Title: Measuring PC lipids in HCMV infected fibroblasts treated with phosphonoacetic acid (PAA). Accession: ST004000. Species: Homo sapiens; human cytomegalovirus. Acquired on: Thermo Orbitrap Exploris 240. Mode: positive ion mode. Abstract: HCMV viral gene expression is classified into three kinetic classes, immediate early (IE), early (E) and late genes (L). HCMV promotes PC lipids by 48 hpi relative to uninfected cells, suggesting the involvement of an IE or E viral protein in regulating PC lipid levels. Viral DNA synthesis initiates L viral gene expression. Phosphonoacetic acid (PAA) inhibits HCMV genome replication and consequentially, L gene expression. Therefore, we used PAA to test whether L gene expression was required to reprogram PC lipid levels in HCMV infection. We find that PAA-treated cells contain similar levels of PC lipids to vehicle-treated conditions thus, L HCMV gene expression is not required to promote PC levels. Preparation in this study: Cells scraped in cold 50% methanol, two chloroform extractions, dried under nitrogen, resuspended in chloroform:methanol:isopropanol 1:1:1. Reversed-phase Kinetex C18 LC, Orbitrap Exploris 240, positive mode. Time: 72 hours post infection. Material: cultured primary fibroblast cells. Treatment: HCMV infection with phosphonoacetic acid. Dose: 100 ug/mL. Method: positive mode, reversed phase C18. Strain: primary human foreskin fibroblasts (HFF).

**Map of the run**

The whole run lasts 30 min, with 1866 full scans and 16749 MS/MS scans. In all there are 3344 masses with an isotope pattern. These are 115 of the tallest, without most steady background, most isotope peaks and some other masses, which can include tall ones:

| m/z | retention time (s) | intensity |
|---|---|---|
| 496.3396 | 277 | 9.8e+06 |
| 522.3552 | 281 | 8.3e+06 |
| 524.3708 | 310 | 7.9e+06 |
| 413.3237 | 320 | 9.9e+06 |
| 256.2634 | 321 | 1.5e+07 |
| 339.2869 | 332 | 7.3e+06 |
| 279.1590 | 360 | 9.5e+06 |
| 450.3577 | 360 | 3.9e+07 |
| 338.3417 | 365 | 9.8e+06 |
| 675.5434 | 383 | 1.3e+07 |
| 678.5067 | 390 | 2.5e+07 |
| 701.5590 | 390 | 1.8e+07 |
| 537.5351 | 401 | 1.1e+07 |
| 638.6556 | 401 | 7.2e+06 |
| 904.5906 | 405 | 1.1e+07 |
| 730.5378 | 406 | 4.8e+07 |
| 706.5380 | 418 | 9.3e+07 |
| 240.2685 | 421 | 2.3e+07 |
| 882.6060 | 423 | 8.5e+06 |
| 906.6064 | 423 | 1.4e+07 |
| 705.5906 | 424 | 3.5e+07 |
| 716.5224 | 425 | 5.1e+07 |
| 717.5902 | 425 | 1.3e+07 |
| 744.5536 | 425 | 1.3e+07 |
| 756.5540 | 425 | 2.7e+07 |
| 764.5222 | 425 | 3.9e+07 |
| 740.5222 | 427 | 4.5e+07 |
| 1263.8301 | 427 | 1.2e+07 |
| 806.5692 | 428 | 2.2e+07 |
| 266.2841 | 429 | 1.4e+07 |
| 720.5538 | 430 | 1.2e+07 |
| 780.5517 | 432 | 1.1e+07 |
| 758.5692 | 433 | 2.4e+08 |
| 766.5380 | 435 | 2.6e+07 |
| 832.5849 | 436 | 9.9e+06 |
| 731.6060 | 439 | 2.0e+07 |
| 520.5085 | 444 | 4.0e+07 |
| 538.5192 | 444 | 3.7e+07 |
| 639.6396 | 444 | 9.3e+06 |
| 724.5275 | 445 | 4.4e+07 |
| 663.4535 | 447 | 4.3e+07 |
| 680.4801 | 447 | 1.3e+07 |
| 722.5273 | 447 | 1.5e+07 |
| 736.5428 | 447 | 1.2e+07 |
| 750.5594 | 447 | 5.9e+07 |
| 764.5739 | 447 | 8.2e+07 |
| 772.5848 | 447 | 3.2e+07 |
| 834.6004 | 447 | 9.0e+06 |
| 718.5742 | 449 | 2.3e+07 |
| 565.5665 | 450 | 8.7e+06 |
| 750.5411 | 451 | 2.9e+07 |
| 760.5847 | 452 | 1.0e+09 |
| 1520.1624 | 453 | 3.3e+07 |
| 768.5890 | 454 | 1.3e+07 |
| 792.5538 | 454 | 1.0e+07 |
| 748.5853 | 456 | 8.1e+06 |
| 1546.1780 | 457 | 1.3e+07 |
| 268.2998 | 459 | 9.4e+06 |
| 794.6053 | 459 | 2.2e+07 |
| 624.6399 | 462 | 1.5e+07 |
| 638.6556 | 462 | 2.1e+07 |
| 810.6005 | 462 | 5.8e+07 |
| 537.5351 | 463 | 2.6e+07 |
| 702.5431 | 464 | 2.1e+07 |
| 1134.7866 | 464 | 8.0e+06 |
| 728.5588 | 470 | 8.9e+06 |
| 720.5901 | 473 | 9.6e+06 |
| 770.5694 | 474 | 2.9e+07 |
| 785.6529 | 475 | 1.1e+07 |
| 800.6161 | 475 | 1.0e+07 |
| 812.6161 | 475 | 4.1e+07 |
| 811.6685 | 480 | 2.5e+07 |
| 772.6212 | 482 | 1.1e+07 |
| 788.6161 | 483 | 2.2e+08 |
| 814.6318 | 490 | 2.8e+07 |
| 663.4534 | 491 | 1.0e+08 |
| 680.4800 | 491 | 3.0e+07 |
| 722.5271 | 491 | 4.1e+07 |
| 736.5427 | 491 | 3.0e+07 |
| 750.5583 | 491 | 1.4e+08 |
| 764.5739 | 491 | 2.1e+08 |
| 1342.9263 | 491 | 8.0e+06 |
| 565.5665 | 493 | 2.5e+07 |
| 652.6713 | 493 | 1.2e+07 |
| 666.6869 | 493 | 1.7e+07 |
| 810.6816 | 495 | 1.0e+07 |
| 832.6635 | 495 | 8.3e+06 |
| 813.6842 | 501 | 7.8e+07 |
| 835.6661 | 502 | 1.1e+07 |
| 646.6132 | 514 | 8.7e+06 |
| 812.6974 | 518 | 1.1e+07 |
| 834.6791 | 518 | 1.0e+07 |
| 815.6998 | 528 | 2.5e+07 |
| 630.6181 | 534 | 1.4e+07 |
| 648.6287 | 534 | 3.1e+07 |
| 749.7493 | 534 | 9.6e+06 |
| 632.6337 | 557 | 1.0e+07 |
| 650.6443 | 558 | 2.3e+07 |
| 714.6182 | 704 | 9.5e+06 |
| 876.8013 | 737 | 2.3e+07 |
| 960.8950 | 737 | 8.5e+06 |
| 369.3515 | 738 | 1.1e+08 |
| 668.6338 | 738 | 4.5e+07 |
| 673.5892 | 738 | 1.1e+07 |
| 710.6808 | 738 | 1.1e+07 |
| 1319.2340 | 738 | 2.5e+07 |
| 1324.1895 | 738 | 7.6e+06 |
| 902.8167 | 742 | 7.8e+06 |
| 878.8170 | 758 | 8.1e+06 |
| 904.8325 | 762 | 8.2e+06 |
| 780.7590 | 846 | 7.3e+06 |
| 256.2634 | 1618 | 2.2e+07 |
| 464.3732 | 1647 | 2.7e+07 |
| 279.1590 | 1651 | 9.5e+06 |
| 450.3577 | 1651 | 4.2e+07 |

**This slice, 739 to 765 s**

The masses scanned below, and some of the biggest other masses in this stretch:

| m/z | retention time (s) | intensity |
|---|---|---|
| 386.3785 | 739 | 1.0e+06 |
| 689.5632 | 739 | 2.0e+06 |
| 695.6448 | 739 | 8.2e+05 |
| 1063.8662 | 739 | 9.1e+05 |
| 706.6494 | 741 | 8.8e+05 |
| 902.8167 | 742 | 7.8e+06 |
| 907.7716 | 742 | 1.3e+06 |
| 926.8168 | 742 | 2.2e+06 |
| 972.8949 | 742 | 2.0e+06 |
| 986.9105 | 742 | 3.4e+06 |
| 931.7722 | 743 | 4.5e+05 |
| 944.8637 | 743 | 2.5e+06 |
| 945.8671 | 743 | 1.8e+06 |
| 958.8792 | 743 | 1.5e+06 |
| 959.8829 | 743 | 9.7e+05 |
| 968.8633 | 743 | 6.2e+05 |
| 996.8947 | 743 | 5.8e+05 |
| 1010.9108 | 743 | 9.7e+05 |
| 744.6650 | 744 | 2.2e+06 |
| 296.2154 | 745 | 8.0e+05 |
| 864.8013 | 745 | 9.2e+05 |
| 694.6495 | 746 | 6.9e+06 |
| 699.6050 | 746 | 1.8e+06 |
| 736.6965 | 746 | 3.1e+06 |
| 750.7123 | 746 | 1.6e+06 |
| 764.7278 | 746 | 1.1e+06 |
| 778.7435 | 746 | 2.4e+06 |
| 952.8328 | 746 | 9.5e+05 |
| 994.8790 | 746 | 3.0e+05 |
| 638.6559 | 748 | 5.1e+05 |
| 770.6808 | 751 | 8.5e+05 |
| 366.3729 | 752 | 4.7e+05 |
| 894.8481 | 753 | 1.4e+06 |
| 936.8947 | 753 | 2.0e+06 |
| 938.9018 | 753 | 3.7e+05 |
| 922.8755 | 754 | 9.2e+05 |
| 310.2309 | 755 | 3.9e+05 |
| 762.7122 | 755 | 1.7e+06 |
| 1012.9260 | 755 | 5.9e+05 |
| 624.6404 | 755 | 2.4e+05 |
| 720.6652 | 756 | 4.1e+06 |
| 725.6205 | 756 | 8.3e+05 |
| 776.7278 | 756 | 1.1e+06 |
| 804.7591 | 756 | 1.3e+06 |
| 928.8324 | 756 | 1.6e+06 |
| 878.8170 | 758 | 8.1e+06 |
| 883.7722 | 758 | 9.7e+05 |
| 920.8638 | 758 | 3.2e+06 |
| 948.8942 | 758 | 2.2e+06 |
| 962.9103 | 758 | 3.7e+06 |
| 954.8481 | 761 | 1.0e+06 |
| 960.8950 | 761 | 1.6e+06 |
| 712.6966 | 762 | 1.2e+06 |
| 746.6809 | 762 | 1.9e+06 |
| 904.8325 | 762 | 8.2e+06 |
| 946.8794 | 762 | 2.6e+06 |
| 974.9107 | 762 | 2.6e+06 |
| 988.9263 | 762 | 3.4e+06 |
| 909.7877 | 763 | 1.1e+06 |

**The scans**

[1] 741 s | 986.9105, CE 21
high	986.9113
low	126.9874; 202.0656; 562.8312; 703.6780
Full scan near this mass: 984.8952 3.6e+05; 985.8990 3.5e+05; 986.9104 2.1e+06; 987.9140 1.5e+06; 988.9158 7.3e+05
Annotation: Tentative composition C63H120NO6+. A better scan would help confirm this.

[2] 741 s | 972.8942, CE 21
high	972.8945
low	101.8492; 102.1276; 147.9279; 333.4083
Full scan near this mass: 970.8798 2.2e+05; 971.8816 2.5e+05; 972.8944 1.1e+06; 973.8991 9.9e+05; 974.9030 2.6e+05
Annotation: Tentative composition C62H118NO6+. A better scan would help confirm this.

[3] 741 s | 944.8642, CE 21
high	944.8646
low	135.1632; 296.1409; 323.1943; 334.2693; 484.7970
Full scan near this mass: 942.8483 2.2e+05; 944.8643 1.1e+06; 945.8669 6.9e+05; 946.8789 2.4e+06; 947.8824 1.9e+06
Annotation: Tentative composition C60H114NO6+. A better scan would help confirm this.

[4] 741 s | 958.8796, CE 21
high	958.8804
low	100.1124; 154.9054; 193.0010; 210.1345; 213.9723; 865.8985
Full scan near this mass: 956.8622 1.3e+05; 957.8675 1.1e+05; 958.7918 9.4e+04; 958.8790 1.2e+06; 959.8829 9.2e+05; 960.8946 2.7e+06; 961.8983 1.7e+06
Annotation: Tentative composition C61H116NO6+.

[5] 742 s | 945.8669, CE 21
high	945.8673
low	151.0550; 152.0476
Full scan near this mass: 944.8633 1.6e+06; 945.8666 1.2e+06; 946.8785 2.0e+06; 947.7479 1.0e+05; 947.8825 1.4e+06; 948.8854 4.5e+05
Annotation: Tentative composition C60H114NO6+.

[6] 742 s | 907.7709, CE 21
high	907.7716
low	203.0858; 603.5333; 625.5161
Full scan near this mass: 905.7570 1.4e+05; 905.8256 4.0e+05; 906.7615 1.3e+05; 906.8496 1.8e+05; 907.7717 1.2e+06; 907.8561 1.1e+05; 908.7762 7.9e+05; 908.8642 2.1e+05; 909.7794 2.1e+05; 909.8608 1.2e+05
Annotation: Tentative composition C57H104NaO6+.
Annotated peaks:
907.7716 = C57H104NaO6+ precursor
625.5161 = C39H70NaO4+
203.0858 = C16H11+

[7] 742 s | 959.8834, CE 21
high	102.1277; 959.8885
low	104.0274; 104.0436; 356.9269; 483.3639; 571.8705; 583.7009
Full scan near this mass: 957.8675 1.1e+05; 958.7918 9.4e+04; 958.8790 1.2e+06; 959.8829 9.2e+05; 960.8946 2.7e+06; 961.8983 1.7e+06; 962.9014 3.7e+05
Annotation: Tentative composition C61H116NO6+. The selected precursor is its M+1 isotope peak. Estimated probability 0.72.

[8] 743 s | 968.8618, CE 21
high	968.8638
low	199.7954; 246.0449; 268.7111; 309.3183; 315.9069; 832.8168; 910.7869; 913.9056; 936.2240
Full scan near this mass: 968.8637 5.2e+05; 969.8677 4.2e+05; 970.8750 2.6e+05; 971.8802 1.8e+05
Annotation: Tentative composition C60H115NNaO6+. Another ion of the same compound would help confirm this.

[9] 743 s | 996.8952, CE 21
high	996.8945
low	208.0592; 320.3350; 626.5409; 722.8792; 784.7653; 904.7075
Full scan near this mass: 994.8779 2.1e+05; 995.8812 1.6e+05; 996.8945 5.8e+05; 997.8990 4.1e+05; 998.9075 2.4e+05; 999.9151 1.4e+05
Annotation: Tentative composition C64H118NO6+. A better scan would help confirm this.

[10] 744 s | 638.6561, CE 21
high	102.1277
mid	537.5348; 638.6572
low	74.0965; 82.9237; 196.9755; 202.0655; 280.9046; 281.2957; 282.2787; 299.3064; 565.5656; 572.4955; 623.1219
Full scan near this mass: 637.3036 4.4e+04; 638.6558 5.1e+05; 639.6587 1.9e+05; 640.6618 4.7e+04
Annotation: Formula candidates: C40H84N3O2+, score 0.64. Under C40H84N3O2+: fragments: 565.5656 C36H73N2O2+, 537.5348 C34H69N2O2+, 299.3064 C18H39N2O+, 282.2787 C18H36NO+, 281.2957 C18H37N2+, 102.1277 C6H16N+, 74.0965 C4H12N+.

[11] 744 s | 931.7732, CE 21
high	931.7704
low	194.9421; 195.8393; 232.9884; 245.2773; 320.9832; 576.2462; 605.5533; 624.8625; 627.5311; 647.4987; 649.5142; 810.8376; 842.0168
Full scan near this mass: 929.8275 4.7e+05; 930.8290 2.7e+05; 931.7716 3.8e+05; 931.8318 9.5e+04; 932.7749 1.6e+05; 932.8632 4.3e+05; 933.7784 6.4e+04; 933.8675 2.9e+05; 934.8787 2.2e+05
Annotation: Composition C59H104NaO6+; not identified further. Another ion of the same compound would help confirm this.

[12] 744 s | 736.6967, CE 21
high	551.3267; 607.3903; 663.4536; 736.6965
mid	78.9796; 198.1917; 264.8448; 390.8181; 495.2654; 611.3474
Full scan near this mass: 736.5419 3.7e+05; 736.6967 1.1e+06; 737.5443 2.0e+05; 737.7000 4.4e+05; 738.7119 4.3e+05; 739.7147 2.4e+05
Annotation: Tentative composition C50H90NO2+. A better scan would help confirm this.

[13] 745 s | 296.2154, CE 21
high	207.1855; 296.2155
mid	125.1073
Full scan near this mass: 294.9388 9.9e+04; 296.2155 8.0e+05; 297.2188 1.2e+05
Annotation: Formula candidates: C16H30N3S+, score 0.76. Top candidate: [M+H]+ of C16H29N3S. Under C16H30N3S+: fragment formulas: 207.1855 C13H23N2+, 125.1073 C7H13N2+.

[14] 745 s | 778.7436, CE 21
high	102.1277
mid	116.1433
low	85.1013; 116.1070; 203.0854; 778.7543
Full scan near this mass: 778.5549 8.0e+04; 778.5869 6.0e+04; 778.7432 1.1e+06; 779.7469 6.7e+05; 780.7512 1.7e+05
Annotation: Tentative composition C53H96NO2+. Estimated probability 0.77. Class: Steroids and steroid derivatives.
Annotated peaks:
85.1013 = C6H13+

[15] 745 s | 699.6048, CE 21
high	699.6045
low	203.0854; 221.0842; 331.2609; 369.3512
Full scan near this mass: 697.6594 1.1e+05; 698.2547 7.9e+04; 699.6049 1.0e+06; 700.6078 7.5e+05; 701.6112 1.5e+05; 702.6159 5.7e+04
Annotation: A weak lead: CE 20:2, C47H80O2, [M+Na]+. Another ion of the same compound would help confirm this. Estimated probability 0.85.
Annotated peaks:
699.6045 = C47H80NaO2+ precursor
369.3512 = C27H45+
331.2609 = C20H36NaO2+

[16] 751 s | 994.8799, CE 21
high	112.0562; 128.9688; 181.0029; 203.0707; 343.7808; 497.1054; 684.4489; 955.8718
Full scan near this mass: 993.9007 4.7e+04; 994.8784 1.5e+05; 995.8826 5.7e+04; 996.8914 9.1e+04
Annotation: Tentative composition C64H116NO6+. Much of the strong signal is not assigned to this ion.

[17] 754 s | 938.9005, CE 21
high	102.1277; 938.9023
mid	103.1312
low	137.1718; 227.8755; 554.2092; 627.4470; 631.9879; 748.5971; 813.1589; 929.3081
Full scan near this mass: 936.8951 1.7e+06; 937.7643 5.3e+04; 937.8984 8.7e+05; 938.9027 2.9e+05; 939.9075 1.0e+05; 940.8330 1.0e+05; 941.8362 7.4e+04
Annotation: Tentative composition C59H118NO6+. The selected precursor is its M+2 isotope peak. Estimated probability 0.58.

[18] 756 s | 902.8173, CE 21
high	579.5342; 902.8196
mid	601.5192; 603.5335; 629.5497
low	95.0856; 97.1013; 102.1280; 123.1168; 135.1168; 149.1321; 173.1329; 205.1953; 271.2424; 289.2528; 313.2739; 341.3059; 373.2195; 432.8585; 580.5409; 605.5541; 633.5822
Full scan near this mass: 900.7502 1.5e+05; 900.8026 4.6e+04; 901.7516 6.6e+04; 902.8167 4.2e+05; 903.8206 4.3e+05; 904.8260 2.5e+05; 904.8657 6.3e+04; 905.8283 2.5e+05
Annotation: Lipid: TG 54:3 (C57H104O6, [M+NH4]+).
Annotated peaks:
902.8196 = C57H108NO6+ precursor
633.5822 = C41H77O4+
629.5497 = C41H73O4+
603.5335 = C39H71O4+
601.5192 = C39H69O4+
579.5342 = C37H71O4+
341.3059 = C21H41O3+
313.2739 = C19H37O3+
289.2528 = C20H33O+
271.2424 = C20H31+
205.1953 = C15H25+
173.1329 = C13H17+
149.1321 = C11H17+
135.1168 = C10H15+
123.1168 = C9H15+
102.1280 = C6H16N+
97.1013 = C7H13+
95.0856 = C7H11+

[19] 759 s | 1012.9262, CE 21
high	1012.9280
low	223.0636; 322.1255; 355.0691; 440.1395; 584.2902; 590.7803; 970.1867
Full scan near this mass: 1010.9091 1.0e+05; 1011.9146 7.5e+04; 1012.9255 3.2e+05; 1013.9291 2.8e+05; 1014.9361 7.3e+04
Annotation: Tentative composition C65H122NO6+. A better scan would help confirm this.

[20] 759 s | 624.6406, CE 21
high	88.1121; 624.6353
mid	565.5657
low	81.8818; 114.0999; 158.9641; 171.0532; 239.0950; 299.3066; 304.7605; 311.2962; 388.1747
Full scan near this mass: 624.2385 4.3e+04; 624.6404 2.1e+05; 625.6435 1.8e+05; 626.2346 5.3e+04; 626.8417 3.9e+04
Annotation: Losses from the precursor: C3H9N to 565.5657.

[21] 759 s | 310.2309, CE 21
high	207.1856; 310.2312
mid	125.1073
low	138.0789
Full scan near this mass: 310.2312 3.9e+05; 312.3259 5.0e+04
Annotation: Tentative composition C17H32N3S+. A better scan would help confirm this. Estimated probability 0.79.
Annotated peaks:
310.2312 = C17H32N3S+ precursor
207.1856 = C13H23N2+
125.1073 = C7H13N2+
Ranked candidates for C17H31N3S [M+H]+:
N,N'-dicyclohexylthiomorpholine-4-carboximidamide, C1CCC(N=C(NC2CCCCC2)N2CCSCC2)CC1: 10%
something else: 90%

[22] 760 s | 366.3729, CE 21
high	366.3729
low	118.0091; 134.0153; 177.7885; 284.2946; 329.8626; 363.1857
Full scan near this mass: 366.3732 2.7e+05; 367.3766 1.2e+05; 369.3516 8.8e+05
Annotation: Tentative composition C24H48NO+. Estimated probability 0.81.
Annotated peaks:
366.3729 = C24H48NO+ precursor
284.2946 = C18H38NO+ (C6H10 lost)
Ranked candidates for C24H47NO [M+H]+:
N-cyclohexyloctadecanamide, CCCCCCCCCCCCCCCCCC(=O)NC1CCCCC1: 12%
something else: 88%

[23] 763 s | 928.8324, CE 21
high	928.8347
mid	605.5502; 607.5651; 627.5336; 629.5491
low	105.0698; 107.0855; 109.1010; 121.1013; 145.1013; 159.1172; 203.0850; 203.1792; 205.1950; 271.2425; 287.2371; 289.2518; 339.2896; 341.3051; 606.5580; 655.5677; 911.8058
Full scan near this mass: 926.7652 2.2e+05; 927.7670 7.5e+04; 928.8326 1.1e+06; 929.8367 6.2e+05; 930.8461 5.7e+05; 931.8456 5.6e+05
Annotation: triacylglycerol; TG 56:4; C59H106O6; [M+NH4]+. Only the total of carbons and double bonds is known.
Annotated peaks:
928.8347 = C59H110NO6+ precursor
911.8058 = C59H107O6+ (NH3 lost)
655.5677 = C43H75O4+
629.5491 = C41H73O4+
627.5336 = C41H71O4+
607.5651 = C39H75O4+
605.5502 = C39H73O4+
341.3051 = C21H41O3+
339.2896 = C21H39O3+
289.2518 = C20H33O+
287.2371 = C20H31O+
271.2425 = C20H31+
205.1950 = C15H25+
203.1792 = C15H23+
203.0850 = C16H11+
159.1172 = C12H15+
145.1013 = C11H13+
121.1013 = C9H13+
109.1010 = C8H13+
107.0855 = C8H11+
105.0698 = C8H9+

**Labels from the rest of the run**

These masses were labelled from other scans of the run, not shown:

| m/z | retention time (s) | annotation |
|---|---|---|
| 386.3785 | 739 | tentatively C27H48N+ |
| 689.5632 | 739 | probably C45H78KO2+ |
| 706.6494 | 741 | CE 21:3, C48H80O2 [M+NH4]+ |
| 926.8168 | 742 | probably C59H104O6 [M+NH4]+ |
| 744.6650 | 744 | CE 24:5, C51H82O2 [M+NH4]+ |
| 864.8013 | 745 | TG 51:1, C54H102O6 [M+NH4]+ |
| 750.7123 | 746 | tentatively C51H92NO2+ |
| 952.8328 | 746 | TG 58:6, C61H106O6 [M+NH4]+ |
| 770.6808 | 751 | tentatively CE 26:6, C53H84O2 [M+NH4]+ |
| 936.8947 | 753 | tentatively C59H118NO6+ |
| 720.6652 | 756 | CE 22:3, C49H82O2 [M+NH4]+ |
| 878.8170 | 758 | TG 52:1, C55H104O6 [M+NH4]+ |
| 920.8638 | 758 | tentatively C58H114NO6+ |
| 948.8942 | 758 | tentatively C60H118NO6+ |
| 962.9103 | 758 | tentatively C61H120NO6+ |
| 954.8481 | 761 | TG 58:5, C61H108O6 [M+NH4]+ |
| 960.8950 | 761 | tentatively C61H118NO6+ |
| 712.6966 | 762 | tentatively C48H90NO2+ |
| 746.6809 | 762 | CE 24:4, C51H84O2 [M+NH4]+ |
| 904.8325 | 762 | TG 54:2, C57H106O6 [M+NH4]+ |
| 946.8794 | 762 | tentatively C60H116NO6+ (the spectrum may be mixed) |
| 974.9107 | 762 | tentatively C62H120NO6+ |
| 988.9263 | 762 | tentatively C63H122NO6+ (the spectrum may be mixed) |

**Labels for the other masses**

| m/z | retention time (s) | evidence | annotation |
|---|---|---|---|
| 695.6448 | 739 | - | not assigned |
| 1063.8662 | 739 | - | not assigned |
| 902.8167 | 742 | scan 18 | TG 54:3, C57H104O6 [M+NH4]+ |
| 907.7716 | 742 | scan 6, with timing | probably [M+Na]+ of the molecule that gives 902.8167 (TG 54:3) |
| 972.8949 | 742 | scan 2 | tentatively C62H118NO6+ |
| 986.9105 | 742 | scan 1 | tentatively C63H120NO6+ |
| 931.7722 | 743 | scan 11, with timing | probably [M+Na]+ of the molecule that gives 926.8168 (C59H104O6) |
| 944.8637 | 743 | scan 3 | tentatively C60H114NO6+ |
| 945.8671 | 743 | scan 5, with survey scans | probably an isotope peak of 944.8637 |
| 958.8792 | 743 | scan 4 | tentatively C61H116NO6+ |
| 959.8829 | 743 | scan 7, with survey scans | probably an isotope peak of 958.8792 |
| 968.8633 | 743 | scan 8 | tentatively C60H115NNaO6+ |
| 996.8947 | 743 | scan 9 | tentatively C64H118NO6+ |
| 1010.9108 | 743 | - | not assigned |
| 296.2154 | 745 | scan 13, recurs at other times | not assigned (perhaps background, or a peak's tail) |
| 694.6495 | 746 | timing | probably [M+NH4]+ of the molecule that gives 699.6050 (tentatively CE 20:2) |
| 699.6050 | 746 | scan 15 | tentatively CE 20:2, C47H80O2 [M+Na]+ |
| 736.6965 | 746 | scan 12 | tentatively C50H90NO2+ |
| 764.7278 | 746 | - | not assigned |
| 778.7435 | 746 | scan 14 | tentatively C53H96NO2+ |
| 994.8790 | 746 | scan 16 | tentatively C64H116NO6+ (the spectrum may be mixed) |
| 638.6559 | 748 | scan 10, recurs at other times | not assigned (perhaps background, or a peak's tail) |
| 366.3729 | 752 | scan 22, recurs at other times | tentatively C24H48NO+ (perhaps background, or a peak's tail) |
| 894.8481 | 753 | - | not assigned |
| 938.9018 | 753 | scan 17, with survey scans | probably an isotope peak of 936.8947 |
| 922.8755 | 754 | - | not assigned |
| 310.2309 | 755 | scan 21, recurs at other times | tentatively C17H32N3S+ (perhaps background, or a peak's tail) |
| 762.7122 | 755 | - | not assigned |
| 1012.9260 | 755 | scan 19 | tentatively C65H122NO6+ |
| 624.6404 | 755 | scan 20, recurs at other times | not assigned (perhaps background, or a peak's tail) |
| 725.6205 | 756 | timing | probably [M+Na]+ of the molecule that gives 720.6652 (CE 22:3) |
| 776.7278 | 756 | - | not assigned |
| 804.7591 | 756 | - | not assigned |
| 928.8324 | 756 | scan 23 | TG 56:4, C59H106O6 [M+NH4]+ |
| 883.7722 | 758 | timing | probably [M+Na]+ of the molecule that gives 878.8170 (TG 52:1) |
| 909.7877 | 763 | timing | probably [M+Na]+ of the molecule that gives 904.8325 (TG 54:2) |

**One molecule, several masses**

- At 742 s, 2 masses probably come from one molecule, TG 54:3 (C57H104O6): 902.8167 [M+NH4]+ and 907.7716 [M+Na]+.
- At 742 s, 2 masses probably come from one molecule, C59H104O6: 926.8168 [M+NH4]+ and 931.7722 [M+Na]+.
- At 746 s, 2 masses probably come from one molecule, tentatively CE 20:2 (C47H80O2): 699.6050 [M+Na]+ and 694.6495 [M+NH4]+.
- At 756 s, 2 masses probably come from one molecule, CE 22:3 (C49H82O2): 720.6652 [M+NH4]+ and 725.6205 [M+Na]+.
- At 758 s, 2 masses probably come from one molecule, TG 52:1 (C55H104O6): 878.8170 [M+NH4]+ and 883.7722 [M+Na]+.
- At 762 s, 2 masses probably come from one molecule, TG 54:2 (C57H106O6): 904.8325 [M+NH4]+ and 909.7877 [M+Na]+.